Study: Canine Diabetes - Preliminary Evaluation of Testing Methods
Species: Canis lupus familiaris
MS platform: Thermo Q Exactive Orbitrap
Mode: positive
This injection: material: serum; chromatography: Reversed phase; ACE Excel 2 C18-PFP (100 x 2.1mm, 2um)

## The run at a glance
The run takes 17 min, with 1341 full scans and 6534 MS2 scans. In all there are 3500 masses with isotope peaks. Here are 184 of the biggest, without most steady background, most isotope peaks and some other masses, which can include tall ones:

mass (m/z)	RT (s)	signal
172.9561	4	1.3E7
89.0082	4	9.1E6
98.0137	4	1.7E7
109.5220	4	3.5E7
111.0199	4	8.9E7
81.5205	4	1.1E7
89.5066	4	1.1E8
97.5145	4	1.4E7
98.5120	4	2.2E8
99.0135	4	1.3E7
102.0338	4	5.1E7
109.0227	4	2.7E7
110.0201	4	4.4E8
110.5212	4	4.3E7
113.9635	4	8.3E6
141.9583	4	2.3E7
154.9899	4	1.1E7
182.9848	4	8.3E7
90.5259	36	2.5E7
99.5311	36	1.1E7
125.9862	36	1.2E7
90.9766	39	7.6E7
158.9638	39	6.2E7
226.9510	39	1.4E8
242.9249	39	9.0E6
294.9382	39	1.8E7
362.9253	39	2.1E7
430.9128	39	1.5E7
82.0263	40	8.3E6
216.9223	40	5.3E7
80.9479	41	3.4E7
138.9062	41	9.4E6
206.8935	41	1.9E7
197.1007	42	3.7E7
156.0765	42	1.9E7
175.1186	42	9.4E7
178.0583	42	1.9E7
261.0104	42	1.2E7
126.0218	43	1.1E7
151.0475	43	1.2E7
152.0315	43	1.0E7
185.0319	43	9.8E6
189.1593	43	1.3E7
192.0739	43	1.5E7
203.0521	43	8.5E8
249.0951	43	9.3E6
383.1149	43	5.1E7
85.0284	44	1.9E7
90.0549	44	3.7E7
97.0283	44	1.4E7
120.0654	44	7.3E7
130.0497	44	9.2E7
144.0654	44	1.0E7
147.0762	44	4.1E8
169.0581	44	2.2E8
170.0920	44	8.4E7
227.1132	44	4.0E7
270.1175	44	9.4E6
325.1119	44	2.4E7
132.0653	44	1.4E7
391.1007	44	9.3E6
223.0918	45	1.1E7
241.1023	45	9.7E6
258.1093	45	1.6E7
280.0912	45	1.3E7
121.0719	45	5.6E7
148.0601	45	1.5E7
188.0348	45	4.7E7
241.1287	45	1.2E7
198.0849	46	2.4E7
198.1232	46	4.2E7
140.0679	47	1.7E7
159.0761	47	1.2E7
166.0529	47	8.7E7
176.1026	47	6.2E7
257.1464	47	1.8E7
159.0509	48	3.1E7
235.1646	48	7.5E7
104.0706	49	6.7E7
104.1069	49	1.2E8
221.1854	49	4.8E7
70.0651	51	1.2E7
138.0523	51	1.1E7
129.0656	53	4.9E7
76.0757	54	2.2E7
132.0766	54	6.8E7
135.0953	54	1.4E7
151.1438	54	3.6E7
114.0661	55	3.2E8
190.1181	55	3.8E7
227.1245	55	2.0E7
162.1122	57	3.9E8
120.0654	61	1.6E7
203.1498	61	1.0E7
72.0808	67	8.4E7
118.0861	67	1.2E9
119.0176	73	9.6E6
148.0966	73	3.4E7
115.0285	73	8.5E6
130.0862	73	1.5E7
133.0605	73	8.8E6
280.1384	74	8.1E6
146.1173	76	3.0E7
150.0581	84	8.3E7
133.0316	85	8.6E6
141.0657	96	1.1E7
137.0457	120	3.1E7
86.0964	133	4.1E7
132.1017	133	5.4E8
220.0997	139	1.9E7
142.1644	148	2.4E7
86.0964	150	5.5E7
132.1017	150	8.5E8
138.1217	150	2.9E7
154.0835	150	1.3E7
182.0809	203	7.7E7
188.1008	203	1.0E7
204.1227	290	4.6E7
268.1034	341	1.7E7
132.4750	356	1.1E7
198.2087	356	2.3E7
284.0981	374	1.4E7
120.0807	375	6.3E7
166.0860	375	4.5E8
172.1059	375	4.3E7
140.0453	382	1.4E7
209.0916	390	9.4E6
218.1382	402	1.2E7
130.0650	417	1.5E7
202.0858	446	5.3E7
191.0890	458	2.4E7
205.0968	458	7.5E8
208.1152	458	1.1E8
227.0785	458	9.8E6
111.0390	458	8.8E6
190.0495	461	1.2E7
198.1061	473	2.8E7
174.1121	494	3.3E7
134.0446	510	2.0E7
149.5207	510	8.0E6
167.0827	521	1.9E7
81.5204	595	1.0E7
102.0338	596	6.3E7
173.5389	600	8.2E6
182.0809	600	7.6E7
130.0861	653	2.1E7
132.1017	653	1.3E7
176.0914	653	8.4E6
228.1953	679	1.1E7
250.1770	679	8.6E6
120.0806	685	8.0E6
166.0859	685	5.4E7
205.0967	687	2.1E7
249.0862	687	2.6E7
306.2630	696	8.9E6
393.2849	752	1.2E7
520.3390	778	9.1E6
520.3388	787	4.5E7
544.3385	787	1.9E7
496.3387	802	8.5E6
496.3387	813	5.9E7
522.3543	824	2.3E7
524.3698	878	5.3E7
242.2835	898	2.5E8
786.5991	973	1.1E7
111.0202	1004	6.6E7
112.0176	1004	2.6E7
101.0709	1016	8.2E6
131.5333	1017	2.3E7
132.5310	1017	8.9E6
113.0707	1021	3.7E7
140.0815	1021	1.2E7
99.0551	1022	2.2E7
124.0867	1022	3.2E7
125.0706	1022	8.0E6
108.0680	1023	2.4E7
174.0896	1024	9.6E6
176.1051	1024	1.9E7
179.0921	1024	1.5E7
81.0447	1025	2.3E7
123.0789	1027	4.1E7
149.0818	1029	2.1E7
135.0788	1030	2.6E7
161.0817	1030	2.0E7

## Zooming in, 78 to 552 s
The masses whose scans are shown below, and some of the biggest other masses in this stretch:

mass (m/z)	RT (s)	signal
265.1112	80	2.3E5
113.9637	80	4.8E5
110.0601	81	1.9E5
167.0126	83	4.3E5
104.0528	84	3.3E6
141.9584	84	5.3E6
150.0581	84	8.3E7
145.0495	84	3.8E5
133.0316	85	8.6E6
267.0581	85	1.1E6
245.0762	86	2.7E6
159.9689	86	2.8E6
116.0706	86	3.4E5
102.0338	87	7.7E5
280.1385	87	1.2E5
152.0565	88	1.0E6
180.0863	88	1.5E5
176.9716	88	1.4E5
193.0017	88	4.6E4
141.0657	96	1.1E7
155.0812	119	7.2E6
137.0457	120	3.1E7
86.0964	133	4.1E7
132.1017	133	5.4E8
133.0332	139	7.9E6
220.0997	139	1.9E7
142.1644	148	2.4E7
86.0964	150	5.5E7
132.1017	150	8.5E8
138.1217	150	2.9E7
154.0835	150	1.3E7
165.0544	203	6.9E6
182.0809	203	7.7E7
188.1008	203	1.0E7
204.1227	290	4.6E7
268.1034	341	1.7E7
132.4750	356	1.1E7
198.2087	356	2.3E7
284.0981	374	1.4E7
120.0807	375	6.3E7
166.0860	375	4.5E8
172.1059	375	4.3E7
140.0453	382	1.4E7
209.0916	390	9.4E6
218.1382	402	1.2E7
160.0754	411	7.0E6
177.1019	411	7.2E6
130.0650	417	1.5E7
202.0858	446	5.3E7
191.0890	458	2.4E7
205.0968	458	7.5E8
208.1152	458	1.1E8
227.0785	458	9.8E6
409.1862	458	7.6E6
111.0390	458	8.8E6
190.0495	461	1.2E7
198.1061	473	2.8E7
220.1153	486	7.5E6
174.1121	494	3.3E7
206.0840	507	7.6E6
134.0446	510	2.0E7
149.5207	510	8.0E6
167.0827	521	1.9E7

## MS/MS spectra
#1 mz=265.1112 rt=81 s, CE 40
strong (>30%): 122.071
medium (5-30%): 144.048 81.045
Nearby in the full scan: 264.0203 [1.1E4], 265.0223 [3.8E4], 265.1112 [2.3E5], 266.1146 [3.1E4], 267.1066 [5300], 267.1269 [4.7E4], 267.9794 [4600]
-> Composition C12H17N4OS+; not identified further. Likely class: Diazines.
Assigned peaks:
  81.045 C4H5N2+
  122.071 C6H8N3+
  144.048 C6H10NOS+

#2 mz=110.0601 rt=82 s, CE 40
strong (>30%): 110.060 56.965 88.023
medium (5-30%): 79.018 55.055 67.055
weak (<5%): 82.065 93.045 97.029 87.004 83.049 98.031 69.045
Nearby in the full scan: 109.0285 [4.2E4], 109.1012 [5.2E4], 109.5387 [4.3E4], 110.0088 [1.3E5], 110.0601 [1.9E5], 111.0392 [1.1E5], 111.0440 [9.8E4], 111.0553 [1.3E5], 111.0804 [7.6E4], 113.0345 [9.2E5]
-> Tentative composition C6H8NO+. This spectrum alone may not be enough to confirm it. The spectrum may be mixed.

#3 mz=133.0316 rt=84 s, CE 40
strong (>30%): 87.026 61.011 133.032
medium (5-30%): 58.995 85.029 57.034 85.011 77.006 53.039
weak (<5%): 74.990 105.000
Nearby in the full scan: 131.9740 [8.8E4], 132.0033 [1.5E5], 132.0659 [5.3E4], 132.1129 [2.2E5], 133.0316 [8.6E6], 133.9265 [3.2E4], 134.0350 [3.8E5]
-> Composition C5H9O2S+; not identified further. Likely class: Lactones.
Assigned peaks:
  53.039 C4H5+
  57.034 C3H5O+
  58.995 C2H3S+
  61.011 C2H5S+
  74.990 C2H3OS+
  77.006 C2H5OS+
  85.011 C4H5S+
  85.029 C4H5O2+
  87.026 C4H7S+
  105.000 C3H5O2S+
  133.032 C5H9O2S+ precursor

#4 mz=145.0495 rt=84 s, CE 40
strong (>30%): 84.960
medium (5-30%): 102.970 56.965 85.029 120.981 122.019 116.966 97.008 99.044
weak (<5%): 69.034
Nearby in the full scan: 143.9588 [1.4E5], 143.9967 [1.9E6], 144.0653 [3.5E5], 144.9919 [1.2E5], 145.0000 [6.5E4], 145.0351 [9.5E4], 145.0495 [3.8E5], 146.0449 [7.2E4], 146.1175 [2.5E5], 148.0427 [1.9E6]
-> Tentative composition C6H9O4+. Much of the strong signal is not assigned to this ion. The spectrum may be mixed.

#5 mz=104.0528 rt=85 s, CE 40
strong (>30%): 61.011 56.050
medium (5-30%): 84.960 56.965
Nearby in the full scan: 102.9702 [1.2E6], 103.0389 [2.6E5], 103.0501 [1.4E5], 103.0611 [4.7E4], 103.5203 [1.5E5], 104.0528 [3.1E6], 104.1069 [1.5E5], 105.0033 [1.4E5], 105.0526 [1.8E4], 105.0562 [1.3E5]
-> Composition C4H10NS+; not identified further. Possibly formed in the source.
Assigned peaks:
  56.050 C3H6N+
  61.011 C2H5S+

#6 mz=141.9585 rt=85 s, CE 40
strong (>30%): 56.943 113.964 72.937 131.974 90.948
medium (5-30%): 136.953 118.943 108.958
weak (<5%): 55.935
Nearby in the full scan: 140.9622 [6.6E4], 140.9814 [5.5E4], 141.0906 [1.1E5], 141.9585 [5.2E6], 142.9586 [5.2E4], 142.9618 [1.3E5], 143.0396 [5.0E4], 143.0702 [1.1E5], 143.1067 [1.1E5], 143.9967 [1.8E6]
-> Likely inorganic or metal-containing ion.

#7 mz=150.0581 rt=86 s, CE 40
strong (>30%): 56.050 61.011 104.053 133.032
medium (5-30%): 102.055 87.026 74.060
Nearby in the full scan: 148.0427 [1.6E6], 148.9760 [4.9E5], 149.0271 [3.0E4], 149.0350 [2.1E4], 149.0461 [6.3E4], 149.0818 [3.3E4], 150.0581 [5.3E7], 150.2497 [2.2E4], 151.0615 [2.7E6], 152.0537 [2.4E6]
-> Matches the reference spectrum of Methionine. Formula C5H11NO2S, ion [M+H]+, structure CSCCC(N)C(=O)O. (Organic acids and derivatives > Carboxylic acids and derivatives).
Assigned peaks:
  56.050 C3H6N+
  61.011 C2H5S+
  74.060 C3H8NO+
  87.026 C4H7S+
  102.055 C4H8NO2+
  104.053 C4H10NS+
  133.032 C5H9O2S+

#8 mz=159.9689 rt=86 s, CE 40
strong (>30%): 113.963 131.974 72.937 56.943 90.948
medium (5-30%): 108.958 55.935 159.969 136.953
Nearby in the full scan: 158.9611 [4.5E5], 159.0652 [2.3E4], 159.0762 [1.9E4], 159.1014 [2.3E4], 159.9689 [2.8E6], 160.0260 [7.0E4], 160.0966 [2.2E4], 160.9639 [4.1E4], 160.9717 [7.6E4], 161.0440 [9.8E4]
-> Likely inorganic or metal-containing ion.

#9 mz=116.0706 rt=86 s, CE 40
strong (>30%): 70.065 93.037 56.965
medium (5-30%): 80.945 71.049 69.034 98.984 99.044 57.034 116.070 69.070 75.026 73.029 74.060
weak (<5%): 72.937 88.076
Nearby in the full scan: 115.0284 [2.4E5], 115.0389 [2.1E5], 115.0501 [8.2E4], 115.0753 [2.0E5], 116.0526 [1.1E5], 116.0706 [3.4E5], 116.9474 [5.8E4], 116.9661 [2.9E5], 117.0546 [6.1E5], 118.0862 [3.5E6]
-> Tentative composition C5H10NO2+.
Assigned peaks:
  57.034 C3H5O+
  69.034 C4H5O+
  70.065 C4H8N+
  71.049 C4H7O+
  73.029 C3H5O2+
  74.060 C3H8NO+
  88.076 C4H10NO+
  99.044 C5H7O2+
  116.070 C5H10NO2+ precursor

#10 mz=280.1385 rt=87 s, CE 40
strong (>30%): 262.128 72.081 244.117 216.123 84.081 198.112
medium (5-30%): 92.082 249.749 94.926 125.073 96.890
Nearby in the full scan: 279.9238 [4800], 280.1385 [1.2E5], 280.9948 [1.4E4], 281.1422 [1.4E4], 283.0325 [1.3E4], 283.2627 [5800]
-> Composition C11H22NO7+; not identified further.
Assigned peaks:
  72.081 C4H10N+
  84.081 C5H10N+
  198.112 C10H16NO3+
  216.123 C10H18NO4+
  262.128 C11H20NO6+
Possible structures for C11H21NO7 [M+H]+ (probability):
  CC(C)C(NCC(=O)C(O)C(O)C(O)CO)C(=O)O: 0.22
  N-(1-deoxy-fructopyranos-1-yl)-valine betaine, CC(C)C(NCC1(O)OCC(O)C(O)C1O)C(=O)O: 0.08
  N-(1-Deoxy-1-fructosyl)valine, CC(C)C(NCC1(O)OC(CO)C(O)C1O)C(=O)O: 0.08
  other: 0.62

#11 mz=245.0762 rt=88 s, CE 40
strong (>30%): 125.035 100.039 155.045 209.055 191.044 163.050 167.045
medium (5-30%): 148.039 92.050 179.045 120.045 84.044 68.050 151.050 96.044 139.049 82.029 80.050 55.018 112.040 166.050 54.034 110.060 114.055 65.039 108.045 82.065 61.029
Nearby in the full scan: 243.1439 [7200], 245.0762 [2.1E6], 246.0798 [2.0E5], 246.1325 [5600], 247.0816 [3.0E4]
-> Tentative: Pseudouridine (C9H12N2O6, [M+H]+), OCC1OC(c2cnc(O)nc2O)C(O)C1O, or a close isomer. Class: Nucleosides, nucleotides, and analogues / Nucleoside and nucleotide analogues.
Assigned peaks:
  54.034 C3H4N+
  55.018 C3H3O+
  61.029 C2H5O2+
  68.050 C4H6N+
  80.050 C5H6N+
  82.029 C4H4NO+
  82.065 C5H8N+
  84.044 C4H6NO+
  92.050 C6H6N+
  96.044 C5H6NO+
  108.045 C6H6NO+
  110.060 C6H8NO+
  112.040 C5H6NO2+
  120.045 C7H6NO+
  125.035 C5H5N2O2+
  139.049 C6H7N2O2+
  148.039 C8H6NO2+
  151.050 C7H7N2O2+
  155.045 C6H7N2O3+
  163.050 C8H7N2O2+
  166.050 C8H8NO3+
  167.045 C7H7N2O3+
  179.045 C8H7N2O3+
  191.044 C9H7N2O3+

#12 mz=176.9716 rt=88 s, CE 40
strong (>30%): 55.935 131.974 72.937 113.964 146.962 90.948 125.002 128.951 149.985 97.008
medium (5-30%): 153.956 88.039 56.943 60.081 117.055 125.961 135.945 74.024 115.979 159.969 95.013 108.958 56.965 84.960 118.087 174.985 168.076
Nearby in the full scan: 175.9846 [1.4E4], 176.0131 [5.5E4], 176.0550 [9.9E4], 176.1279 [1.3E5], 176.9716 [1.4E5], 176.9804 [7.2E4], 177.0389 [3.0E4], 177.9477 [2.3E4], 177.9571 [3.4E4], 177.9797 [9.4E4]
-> Likely inorganic or metal-containing ion.

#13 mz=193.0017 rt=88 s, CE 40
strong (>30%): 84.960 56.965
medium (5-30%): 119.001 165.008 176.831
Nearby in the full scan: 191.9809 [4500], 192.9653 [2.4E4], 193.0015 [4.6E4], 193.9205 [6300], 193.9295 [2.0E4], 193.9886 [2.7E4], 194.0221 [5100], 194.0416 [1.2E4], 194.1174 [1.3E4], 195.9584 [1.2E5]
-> Likely inorganic or metal-containing ion.

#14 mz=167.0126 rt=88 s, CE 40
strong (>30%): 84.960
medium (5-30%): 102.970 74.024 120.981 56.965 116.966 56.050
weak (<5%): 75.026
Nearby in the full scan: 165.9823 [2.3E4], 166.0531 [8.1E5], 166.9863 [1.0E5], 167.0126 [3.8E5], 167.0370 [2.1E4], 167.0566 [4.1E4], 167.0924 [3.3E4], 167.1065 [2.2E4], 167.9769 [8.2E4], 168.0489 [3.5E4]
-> Likely inorganic or metal-containing ion.

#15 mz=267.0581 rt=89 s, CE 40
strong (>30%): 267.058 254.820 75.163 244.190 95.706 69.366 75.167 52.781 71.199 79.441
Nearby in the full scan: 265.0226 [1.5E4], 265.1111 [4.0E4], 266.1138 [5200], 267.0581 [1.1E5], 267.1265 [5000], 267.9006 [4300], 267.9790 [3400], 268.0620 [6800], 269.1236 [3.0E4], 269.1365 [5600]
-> Comes out with scan 11, and together they fit one molecule, C9H12N2O6, as [M+H]+ there and [M+Na]+ here. The ion is then C9H12N2NaO6+.

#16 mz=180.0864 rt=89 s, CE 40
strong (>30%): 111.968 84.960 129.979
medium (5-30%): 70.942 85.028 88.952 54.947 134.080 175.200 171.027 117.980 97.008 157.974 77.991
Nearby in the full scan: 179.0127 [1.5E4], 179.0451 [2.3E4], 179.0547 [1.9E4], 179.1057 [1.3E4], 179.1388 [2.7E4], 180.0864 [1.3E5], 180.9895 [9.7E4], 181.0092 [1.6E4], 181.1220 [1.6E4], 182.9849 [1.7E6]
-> Likely inorganic or metal-containing ion.

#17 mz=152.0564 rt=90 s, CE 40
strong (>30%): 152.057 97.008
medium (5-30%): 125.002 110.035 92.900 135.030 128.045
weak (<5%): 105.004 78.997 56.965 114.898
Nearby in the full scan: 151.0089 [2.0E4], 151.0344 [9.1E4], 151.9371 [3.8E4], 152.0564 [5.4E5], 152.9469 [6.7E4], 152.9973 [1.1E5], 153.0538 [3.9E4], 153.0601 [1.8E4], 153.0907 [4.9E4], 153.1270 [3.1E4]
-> Tentative composition C5H6N5O+. This spectrum alone may not be enough to confirm it.

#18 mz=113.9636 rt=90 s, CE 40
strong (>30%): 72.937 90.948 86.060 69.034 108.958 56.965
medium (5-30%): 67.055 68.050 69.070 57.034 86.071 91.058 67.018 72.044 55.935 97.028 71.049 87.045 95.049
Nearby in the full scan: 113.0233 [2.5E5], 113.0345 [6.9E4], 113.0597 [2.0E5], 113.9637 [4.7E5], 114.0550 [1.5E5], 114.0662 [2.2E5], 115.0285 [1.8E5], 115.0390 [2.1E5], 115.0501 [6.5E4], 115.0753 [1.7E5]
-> Likely iron adduct ion: FeC2H4NO+. The spectrum may be mixed.

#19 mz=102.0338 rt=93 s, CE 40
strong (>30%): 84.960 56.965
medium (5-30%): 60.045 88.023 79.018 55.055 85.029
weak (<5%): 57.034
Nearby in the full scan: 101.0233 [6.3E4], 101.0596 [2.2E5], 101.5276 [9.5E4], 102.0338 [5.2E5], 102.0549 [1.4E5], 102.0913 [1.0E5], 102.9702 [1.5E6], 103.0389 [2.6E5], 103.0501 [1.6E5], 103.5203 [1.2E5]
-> No confident formula. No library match. The spectrum may be mixed.

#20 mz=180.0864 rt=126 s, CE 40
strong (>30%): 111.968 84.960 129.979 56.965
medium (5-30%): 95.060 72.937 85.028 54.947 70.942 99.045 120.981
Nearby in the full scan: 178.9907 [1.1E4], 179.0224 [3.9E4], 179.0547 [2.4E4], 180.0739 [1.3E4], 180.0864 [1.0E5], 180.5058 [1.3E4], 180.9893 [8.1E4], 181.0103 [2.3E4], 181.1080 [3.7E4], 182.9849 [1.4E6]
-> Likely inorganic or metal-containing ion.

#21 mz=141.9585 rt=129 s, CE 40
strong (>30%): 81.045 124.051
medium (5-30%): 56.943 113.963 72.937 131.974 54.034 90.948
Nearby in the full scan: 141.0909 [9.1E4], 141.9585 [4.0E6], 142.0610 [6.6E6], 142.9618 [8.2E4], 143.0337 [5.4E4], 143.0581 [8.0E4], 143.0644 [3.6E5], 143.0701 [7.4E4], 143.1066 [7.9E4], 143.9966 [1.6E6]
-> Likely inorganic or metal-containing ion. This scan alone may not settle the call. The spectrum may be mixed.

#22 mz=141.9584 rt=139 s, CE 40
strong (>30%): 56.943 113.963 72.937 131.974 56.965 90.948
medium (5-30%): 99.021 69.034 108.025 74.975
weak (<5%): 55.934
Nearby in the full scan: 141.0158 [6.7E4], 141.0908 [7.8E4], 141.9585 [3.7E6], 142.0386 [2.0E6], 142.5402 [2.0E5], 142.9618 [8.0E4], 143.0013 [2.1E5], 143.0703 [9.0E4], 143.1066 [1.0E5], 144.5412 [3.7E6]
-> Likely inorganic or metal-containing ion.

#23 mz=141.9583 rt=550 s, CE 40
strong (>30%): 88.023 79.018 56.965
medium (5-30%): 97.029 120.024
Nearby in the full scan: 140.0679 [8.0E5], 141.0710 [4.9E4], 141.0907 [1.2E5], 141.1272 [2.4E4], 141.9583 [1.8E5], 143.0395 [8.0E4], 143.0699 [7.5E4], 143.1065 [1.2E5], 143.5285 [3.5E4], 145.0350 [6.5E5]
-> No confident formula. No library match.

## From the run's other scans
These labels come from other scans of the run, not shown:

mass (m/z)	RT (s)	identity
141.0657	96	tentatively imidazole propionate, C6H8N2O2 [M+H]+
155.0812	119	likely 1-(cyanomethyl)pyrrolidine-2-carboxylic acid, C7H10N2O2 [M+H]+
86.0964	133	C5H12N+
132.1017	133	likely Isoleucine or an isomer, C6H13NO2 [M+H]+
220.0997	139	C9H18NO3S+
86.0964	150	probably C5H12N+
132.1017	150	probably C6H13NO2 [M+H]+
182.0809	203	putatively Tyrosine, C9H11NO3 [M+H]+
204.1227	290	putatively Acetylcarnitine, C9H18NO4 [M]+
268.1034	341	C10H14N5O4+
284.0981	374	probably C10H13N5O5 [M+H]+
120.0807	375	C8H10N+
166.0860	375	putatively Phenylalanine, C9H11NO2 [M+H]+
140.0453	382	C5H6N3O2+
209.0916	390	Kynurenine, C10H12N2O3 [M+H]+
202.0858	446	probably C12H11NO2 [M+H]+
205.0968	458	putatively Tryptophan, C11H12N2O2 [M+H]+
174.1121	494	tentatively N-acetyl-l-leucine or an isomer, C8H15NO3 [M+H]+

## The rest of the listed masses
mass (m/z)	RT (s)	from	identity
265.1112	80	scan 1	C12H17N4OS+
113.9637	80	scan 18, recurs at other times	probably an iron adduct ion (perhaps background, or a peak's tail)
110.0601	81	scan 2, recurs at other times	tentatively C6H8NO+ (the spectrum may be mixed) (perhaps background, or a peak's tail)
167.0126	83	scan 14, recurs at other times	probably an inorganic or metal-containing ion (perhaps background, or a peak's tail)
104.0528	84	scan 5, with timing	C4H10NS+, probably an in-source fragment of the molecule that gives 150.0581 (putatively Methionine)
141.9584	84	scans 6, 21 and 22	probably an inorganic or metal-containing ion
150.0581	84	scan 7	putatively Methionine, C5H11NO2S [M+H]+
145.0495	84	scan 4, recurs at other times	tentatively C6H9O4+ (the spectrum may be mixed) (perhaps background, or a peak's tail)
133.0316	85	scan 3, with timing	probably [M+H-NH3]+ of the molecule that gives 150.0581 (putatively Methionine)
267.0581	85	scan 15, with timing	probably [M+Na]+ of the molecule that gives 245.0762 (tentatively Pseudouridine or an isomer)
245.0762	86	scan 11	tentatively Pseudouridine or an isomer, C9H12N2O6 [M+H]+
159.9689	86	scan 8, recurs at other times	probably an inorganic or metal-containing ion (perhaps background, or a peak's tail)
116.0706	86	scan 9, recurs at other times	tentatively C5H10NO2+ (perhaps background, or a peak's tail)
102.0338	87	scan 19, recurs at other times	unlabelled (perhaps background, or a peak's tail)
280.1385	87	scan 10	C11H22NO7+
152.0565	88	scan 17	tentatively C5H6N5O+
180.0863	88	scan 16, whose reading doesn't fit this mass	unlabelled
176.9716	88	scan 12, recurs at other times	probably an inorganic or metal-containing ion (perhaps background, or a peak's tail)
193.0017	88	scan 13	probably an inorganic or metal-containing ion
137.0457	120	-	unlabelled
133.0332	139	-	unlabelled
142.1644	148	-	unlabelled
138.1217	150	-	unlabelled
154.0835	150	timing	probably [M+Na]+ of the molecule that gives 132.1017 (C6H13NO2)
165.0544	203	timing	probably [M+H-NH3]+ of the molecule that gives 182.0809 (putatively Tyrosine)
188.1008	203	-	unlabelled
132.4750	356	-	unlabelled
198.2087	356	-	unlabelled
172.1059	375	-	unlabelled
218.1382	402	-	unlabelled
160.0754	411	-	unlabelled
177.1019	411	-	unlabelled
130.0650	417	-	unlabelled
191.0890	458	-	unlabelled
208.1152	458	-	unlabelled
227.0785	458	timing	probably [M+Na]+ of the molecule that gives 205.0968 (putatively Tryptophan)
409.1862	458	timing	probably [2M+H]+ of the molecule that gives 205.0968 (putatively Tryptophan)
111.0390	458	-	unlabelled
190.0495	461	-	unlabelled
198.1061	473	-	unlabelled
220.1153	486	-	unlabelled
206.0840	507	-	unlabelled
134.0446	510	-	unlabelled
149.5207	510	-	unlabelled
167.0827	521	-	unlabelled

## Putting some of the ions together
- At 84 s, 3 masses probably come from one molecule, putatively Methionine (C5H11NO2S): 150.0581 [M+H]+, 133.0316 [M+H-NH3]+ and 104.0528 fragment.
- At 86 s, 2 masses probably come from one molecule, tentatively Pseudouridine or an isomer (C9H12N2O6): 245.0762 [M+H]+ and 267.0581 [M+Na]+.
- At 150 s, 2 masses probably come from one molecule, C6H13NO2: 132.1017 [M+H]+ and 154.0835 [M+Na]+.
- At 203 s, 2 masses probably come from one molecule, putatively Tyrosine (C9H11NO3): 182.0809 [M+H]+ and 165.0544 [M+H-NH3]+.
- At 458 s, 3 masses probably come from one molecule, putatively Tryptophan (C11H12N2O2): 205.0968 [M+H]+, 227.0785 [M+Na]+ and 409.1862 [2M+H]+.